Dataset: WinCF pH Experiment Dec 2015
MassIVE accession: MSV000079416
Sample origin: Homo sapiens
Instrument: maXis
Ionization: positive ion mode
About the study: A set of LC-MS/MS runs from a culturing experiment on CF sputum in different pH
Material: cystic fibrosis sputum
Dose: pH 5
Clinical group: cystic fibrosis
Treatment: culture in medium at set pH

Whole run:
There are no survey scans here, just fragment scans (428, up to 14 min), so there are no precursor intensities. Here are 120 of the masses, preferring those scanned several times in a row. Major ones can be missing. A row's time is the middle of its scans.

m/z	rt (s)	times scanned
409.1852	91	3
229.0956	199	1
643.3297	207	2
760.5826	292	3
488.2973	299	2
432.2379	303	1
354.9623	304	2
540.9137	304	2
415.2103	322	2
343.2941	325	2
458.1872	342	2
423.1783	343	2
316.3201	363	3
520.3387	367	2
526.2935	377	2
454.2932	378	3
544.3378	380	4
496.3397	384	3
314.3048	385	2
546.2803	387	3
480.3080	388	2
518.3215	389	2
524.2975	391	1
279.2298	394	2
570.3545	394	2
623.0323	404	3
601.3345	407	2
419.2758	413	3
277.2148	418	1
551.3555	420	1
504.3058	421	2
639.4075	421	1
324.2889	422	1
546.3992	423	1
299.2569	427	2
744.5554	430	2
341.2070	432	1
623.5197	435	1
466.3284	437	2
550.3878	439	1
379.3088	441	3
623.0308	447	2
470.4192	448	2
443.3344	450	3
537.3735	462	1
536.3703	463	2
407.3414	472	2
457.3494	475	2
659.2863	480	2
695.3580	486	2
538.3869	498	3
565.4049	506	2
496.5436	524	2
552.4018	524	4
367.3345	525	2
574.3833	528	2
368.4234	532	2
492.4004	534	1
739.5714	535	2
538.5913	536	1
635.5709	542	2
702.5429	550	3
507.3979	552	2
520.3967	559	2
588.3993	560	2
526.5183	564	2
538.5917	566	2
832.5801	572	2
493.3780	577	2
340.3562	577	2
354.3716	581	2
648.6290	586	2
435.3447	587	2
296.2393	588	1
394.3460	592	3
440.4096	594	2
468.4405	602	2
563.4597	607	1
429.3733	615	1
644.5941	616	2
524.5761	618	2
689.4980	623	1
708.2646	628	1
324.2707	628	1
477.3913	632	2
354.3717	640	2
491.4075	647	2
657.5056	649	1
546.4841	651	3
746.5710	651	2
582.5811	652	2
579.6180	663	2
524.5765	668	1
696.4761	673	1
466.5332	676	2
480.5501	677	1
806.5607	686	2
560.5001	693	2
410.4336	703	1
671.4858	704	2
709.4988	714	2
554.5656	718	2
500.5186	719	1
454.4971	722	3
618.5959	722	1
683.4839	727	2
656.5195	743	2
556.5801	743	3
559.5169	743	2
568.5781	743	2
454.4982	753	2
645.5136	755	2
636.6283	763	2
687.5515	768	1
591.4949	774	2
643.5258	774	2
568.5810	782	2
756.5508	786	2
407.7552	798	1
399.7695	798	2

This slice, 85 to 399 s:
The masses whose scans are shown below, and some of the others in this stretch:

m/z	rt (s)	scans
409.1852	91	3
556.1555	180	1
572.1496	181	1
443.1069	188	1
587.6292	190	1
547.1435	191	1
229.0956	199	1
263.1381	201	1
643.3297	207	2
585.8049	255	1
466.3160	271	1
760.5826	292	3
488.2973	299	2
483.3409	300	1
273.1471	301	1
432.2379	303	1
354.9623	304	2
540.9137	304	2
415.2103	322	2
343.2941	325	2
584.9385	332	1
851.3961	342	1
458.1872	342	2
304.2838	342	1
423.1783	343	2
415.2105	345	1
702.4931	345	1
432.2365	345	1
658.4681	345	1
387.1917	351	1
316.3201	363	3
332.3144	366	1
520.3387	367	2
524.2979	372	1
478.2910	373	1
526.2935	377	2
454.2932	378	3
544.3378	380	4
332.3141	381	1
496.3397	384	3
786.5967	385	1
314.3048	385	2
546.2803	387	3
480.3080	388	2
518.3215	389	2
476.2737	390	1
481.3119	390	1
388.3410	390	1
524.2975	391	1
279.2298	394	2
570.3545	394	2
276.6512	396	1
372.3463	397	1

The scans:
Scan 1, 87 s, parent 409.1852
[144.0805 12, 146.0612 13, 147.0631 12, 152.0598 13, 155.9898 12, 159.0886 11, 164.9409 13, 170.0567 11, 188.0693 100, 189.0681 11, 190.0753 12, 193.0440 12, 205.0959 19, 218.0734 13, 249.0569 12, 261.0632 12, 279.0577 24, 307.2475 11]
Ion C22H25N4O4+, likely [M+H]+ of C22H24N4O4; structure open. This scan alone may not settle the call.
Annotated peaks: 144.0805 = C10H10N+; 170.0567 = C8H10O4+•; 188.0693 = C11H10NO2+; 189.0681 = C15H9+; 205.0959 = C11H13N2O2+; 261.0632 = C16H9N2O2+

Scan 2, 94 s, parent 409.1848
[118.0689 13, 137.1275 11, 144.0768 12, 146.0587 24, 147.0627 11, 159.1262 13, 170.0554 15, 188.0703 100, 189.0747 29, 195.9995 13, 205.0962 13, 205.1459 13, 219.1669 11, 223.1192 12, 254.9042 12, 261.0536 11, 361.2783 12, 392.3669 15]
Ion C22H25N4O4+, likely [M+H]+ of C22H24N4O4; structure open.
Annotated peaks: 144.0768 = C5H10N3O2+; 146.0587 = C9H8NO+; 170.0554 = C6H8N3O3+; 188.0703 = C11H10NO2+; 205.0962 = C11H13N2O2+; 205.1459 = C13H19NO+•; 261.0536 = C17H9O3+

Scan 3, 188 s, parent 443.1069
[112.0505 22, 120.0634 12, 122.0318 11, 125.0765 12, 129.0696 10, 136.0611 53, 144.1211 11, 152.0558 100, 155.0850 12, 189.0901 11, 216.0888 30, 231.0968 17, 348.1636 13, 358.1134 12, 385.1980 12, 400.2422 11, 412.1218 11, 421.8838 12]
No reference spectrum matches. Formula: undetermined. Small ions: 155.0850 C12H11+, 129.0696 C10H9+.

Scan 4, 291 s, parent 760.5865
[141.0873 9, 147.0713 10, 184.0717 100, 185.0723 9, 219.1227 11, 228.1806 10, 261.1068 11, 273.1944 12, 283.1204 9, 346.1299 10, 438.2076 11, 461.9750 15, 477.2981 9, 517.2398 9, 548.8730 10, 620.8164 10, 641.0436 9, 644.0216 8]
Best ion formula, uncertain: C42H83NO8P+. This scan alone may not settle the call.
Annotated peaks: 184.0717 = C5H15NO4P+; 219.1227 = C10H19O5+; 477.2981 = C24H46O7P+

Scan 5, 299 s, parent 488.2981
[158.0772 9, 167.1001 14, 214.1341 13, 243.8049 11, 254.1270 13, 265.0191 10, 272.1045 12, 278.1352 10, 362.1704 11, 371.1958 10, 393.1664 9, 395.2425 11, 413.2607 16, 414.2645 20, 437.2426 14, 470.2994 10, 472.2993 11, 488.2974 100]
Best ion formula, uncertain: C26H43NNaO6+. This scan alone may not settle the call.

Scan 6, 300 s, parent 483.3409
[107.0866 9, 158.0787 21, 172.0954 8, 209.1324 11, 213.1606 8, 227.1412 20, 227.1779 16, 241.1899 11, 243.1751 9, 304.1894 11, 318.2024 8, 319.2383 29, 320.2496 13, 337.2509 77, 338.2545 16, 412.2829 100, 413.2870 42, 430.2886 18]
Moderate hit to glycocholic acid, CC(CCC(=O)NCC(=O)O)C1CCC2C3C(O)CC4CC(O)CCC4(C)C3CC(O)C12C; C26H43NO6 as [M+NH4]+. The formula is firmer than the structure. (Lipids and lipid-like molecules > Steroids and steroid derivatives).
Annotated peaks: 209.1324 = C16H17+; 227.1412 = C16H19O+; 227.1779 = C17H23+; 241.1899 = C13H25N2O2+; 243.1751 = C17H23O+; 319.2383 = C19H31N2O2+; 320.2496 = C24H32+•; 337.2509 = C24H33O+; 412.2829 = C26H38NO3+

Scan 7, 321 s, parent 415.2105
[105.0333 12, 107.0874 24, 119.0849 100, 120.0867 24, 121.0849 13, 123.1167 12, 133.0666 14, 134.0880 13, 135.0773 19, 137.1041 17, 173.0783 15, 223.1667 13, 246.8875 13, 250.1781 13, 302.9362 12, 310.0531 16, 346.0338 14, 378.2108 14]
Best ion formula, uncertain: C24H31O6+. This scan alone may not settle the call. Much of the strong signal is not assigned to this ion.

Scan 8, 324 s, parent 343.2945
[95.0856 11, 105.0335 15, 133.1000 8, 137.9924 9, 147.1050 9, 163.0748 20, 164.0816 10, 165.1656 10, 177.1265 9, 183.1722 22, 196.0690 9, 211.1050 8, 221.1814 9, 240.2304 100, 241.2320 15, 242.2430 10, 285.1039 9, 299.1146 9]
Best ion formula, uncertain: C19H39N2O3+. Class: Carboxylic acids and derivatives.
Annotated peaks: 95.0856 = C7H11+; 105.0335 = C7H5O+; 133.1000 = C10H13+; 163.0748 = C10H11O2+; 164.0816 = C10H12O2+•; 177.1265 = C12H17O+; 240.2304 = C15H30NO+

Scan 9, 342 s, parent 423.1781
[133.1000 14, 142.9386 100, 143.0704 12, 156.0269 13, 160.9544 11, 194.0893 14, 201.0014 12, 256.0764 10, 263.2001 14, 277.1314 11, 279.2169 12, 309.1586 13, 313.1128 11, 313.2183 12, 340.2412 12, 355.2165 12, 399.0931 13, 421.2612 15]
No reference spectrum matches. Formula: undetermined. Small ions: 143.0704 C7H11O3+.

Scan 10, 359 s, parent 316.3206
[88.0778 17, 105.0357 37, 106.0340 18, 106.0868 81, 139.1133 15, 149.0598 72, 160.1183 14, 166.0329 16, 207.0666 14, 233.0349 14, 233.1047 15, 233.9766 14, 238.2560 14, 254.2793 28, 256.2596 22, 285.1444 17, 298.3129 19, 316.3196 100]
Best ion formula, uncertain: C19H42NO2+. This scan alone may not settle the call. Much of the strong signal is not assigned to this ion.

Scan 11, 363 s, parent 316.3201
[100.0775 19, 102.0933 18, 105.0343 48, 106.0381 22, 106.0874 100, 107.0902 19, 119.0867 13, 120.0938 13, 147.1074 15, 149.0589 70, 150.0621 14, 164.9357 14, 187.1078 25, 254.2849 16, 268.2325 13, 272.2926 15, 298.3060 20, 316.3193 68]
Best ion formula, uncertain: C19H42NO2+.

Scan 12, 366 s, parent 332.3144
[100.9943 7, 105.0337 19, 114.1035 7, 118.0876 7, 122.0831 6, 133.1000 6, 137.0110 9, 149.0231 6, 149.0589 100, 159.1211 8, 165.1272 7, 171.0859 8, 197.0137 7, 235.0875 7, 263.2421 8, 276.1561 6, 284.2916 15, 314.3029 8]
Best ion formula, uncertain: C19H42NO3+.

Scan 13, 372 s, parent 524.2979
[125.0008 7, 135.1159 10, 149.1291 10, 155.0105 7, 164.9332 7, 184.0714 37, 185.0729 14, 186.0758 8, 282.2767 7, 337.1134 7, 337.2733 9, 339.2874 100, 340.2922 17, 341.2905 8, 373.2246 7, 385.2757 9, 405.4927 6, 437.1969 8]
Tentatively the lipid LPS 18:1 (C24H46NO9P, [M+H]+).
Annotated peaks: 135.1159 = C10H15+; 155.0105 = C3H8O5P+; 184.0714 = C5H15NO4P+; 282.2767 = C18H36NO+; 337.2733 = C21H37O3+; 339.2874 = C21H39O3+

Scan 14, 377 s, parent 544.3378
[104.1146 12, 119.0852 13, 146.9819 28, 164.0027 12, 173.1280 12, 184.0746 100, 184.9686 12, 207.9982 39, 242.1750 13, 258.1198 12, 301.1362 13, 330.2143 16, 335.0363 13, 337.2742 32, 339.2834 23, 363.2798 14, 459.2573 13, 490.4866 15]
Best ion formula, uncertain: C28H51NO7P+.

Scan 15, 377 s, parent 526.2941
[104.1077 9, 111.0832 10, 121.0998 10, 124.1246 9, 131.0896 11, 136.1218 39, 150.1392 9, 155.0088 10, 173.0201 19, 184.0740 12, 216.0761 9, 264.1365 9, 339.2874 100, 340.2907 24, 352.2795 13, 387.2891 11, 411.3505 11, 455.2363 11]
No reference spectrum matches. Formula: undetermined. Small ions: 104.1077 C5H14NO+.

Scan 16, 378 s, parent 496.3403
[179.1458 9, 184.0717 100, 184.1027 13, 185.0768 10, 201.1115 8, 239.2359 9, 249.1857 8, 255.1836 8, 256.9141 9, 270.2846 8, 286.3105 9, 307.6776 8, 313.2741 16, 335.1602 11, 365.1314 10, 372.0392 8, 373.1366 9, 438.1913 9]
Best ion formula, uncertain: C24H51NO7P+. This scan alone may not settle the call.
Annotated peaks: 184.0717 = C5H15NO4P+; 201.1115 = C10H17O4+; 239.2359 = C16H31O+; 249.1857 = C16H25O2+; 286.3105 = C18H40NO+; 313.2741 = C19H37O3+

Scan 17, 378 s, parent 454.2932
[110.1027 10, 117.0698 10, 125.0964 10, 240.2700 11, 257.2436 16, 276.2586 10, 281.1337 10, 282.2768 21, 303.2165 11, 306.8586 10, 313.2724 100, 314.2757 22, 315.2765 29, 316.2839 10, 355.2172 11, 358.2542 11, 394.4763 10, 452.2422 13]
Ion formula C21H45NO7P+; adduct and structure open. This scan alone may not settle the call.

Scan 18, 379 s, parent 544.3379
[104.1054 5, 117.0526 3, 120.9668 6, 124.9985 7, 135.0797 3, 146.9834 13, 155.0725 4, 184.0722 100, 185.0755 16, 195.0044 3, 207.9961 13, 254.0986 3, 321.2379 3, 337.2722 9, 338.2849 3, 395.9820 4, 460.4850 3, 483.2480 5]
Ion C28H51NO7P+, likely [M+H]+ of C28H50NO7P; structure open. This scan alone may not settle the call.
Annotated peaks: 124.9985 = C2H6O4P+; 146.9834 = C4H4O4P+; 184.0722 = C5H15NO4P+; 337.2722 = C21H37O3+

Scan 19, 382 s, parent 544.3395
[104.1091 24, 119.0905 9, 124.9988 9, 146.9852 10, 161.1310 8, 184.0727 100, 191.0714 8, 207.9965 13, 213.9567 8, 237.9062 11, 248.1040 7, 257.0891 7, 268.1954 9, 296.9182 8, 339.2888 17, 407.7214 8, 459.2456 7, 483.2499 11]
Ion C28H51NO7P+, likely [M+H]+ of C28H50NO7P; structure open. This scan alone may not settle the call.
Annotated peaks: 124.9988 = C2H6O4P+; 161.1310 = C12H17+; 184.0727 = C5H15NO4P+; 248.1040 = C10H19NO4P+; 339.2888 = C21H39O3+; 459.2456 = C23H40O7P+

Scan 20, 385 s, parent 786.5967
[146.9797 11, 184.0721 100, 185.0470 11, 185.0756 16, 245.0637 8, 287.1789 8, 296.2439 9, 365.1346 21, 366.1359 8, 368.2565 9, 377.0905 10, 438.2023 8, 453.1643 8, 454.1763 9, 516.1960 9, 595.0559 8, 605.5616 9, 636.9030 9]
Best ion formula, uncertain: C44H85NO8P+. Class: Glycerophospholipids.
Annotated peaks: 184.0721 = C5H15NO4P+; 185.0470 = C11H7NO2+•; 287.1789 = C22H23+

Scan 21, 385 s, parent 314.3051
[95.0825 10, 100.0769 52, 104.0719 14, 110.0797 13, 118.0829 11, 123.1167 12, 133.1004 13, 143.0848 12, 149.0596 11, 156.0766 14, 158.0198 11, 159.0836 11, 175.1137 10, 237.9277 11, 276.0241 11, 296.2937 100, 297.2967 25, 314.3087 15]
Ion formula C19H40NO2+; adduct and structure open. This scan alone may not settle the call.

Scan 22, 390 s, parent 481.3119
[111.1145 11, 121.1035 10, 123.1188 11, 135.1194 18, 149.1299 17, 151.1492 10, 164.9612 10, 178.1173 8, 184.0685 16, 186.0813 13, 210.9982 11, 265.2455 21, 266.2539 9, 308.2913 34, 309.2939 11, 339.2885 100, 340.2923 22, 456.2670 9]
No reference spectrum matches. Formula: undetermined.

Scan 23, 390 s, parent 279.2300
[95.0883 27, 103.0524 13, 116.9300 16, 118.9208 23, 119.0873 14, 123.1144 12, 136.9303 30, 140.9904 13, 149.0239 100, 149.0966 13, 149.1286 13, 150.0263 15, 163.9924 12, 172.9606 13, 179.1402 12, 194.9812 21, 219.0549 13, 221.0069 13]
Best ion formula, uncertain: C18H31O2+. Much of the strong signal is not assigned to this ion.

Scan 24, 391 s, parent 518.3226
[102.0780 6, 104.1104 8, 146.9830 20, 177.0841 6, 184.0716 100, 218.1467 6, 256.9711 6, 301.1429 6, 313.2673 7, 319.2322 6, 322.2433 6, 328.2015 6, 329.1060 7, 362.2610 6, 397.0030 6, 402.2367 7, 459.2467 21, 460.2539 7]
Probably LPC 18:3, C26H48NO7P, as [M+H]+.
Annotated peaks: 146.9830 = C4H4O4P+; 184.0716 = C5H15NO4P+; 328.2015 = C17H31NO3P+; 402.2367 = C20H37NO5P+; 459.2467 = C23H40O7P+

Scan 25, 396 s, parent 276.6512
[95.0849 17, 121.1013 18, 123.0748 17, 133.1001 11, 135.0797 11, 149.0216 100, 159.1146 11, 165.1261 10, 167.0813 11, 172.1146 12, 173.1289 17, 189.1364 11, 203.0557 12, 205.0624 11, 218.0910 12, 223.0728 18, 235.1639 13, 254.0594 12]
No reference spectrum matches. Formula: undetermined.

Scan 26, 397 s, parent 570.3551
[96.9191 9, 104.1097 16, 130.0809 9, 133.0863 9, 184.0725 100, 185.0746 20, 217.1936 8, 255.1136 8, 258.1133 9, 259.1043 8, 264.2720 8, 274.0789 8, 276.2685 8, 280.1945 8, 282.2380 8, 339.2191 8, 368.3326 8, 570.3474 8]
Best ion formula, uncertain: C30H53NO7P+. This scan alone may not settle the call.
Annotated peaks: 184.0725 = C5H15NO4P+; 217.1936 = C16H25+; 255.1136 = C13H20O3P+; 258.1133 = C15H16NO3+; 276.2685 = C19H34N+; 570.3474 = precursor

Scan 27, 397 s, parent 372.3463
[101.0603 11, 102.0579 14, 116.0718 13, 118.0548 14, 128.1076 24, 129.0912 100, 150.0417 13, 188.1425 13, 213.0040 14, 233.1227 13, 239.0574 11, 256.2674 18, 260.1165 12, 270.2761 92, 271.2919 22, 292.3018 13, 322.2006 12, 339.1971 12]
Best ion formula, uncertain: C22H46NO3+. Much of the strong signal is not assigned to this ion.

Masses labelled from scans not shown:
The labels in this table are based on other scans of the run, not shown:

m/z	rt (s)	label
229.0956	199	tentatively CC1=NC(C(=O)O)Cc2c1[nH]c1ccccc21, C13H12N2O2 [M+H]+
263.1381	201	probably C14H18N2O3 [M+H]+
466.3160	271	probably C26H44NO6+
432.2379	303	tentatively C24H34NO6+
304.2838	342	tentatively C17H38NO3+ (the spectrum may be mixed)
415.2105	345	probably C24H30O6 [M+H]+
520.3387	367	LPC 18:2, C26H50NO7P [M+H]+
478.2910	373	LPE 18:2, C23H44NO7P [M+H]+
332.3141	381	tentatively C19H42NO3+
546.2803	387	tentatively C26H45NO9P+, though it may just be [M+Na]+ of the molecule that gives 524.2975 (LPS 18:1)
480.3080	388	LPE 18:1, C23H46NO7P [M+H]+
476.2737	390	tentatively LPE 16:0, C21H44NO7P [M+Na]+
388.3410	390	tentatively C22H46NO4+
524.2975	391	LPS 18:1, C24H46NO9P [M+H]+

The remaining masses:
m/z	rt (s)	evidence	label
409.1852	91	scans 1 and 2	probably C22H24N4O4 [M+H]+
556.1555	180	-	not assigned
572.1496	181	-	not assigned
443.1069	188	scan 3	not assigned
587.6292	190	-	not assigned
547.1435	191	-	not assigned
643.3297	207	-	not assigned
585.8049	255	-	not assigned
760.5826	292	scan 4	tentatively C42H83NO8P+
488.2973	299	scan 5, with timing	probably [M+Na]+ of the molecule that gives 483.3409 (tentatively glycocholic acid or an isomer)
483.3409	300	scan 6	tentatively glycocholic acid or an isomer, C26H43NO6 [M+NH4]+
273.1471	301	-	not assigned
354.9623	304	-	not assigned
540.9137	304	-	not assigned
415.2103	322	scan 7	tentatively C24H31O6+ (the spectrum may be mixed)
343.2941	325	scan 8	tentatively C19H39N2O3+
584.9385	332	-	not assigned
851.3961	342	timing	probably [2M+Na]+ of the molecule that gives 415.2105 (C24H30O6)
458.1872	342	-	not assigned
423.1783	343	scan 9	not assigned
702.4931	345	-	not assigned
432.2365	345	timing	probably [M+NH4]+ of the molecule that gives 415.2105 (C24H30O6)
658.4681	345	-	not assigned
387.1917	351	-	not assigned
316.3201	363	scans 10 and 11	tentatively C19H42NO2+ (the spectrum may be mixed)
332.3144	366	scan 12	tentatively C19H42NO3+
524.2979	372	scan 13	tentatively LPS 18:1, C24H46NO9P [M+H]+
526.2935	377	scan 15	not assigned
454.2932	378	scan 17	probably C21H45NO7P+
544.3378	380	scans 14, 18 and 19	probably C28H50NO7P [M+H]+
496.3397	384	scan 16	tentatively C24H51NO7P+
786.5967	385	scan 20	tentatively C44H85NO8P+
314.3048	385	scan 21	probably C19H40NO2+
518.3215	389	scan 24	likely LPC 18:3, C26H48NO7P [M+H]+
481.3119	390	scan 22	not assigned
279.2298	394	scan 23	tentatively C18H31O2+ (the spectrum may be mixed)
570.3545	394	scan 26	tentatively C30H53NO7P+
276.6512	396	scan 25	not assigned
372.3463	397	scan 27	tentatively C22H46NO3+ (the spectrum may be mixed)

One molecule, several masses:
- At 300 s, 2 masses probably come from one molecule, tentatively glycocholic acid or an isomer (C26H43NO6): 483.3409 [M+NH4]+ and 488.2973 [M+Na]+.
- At 345 s, 3 masses probably come from one molecule, C24H30O6: 415.2105 [M+H]+, 432.2365 [M+NH4]+ and 851.3961 [2M+Na]+.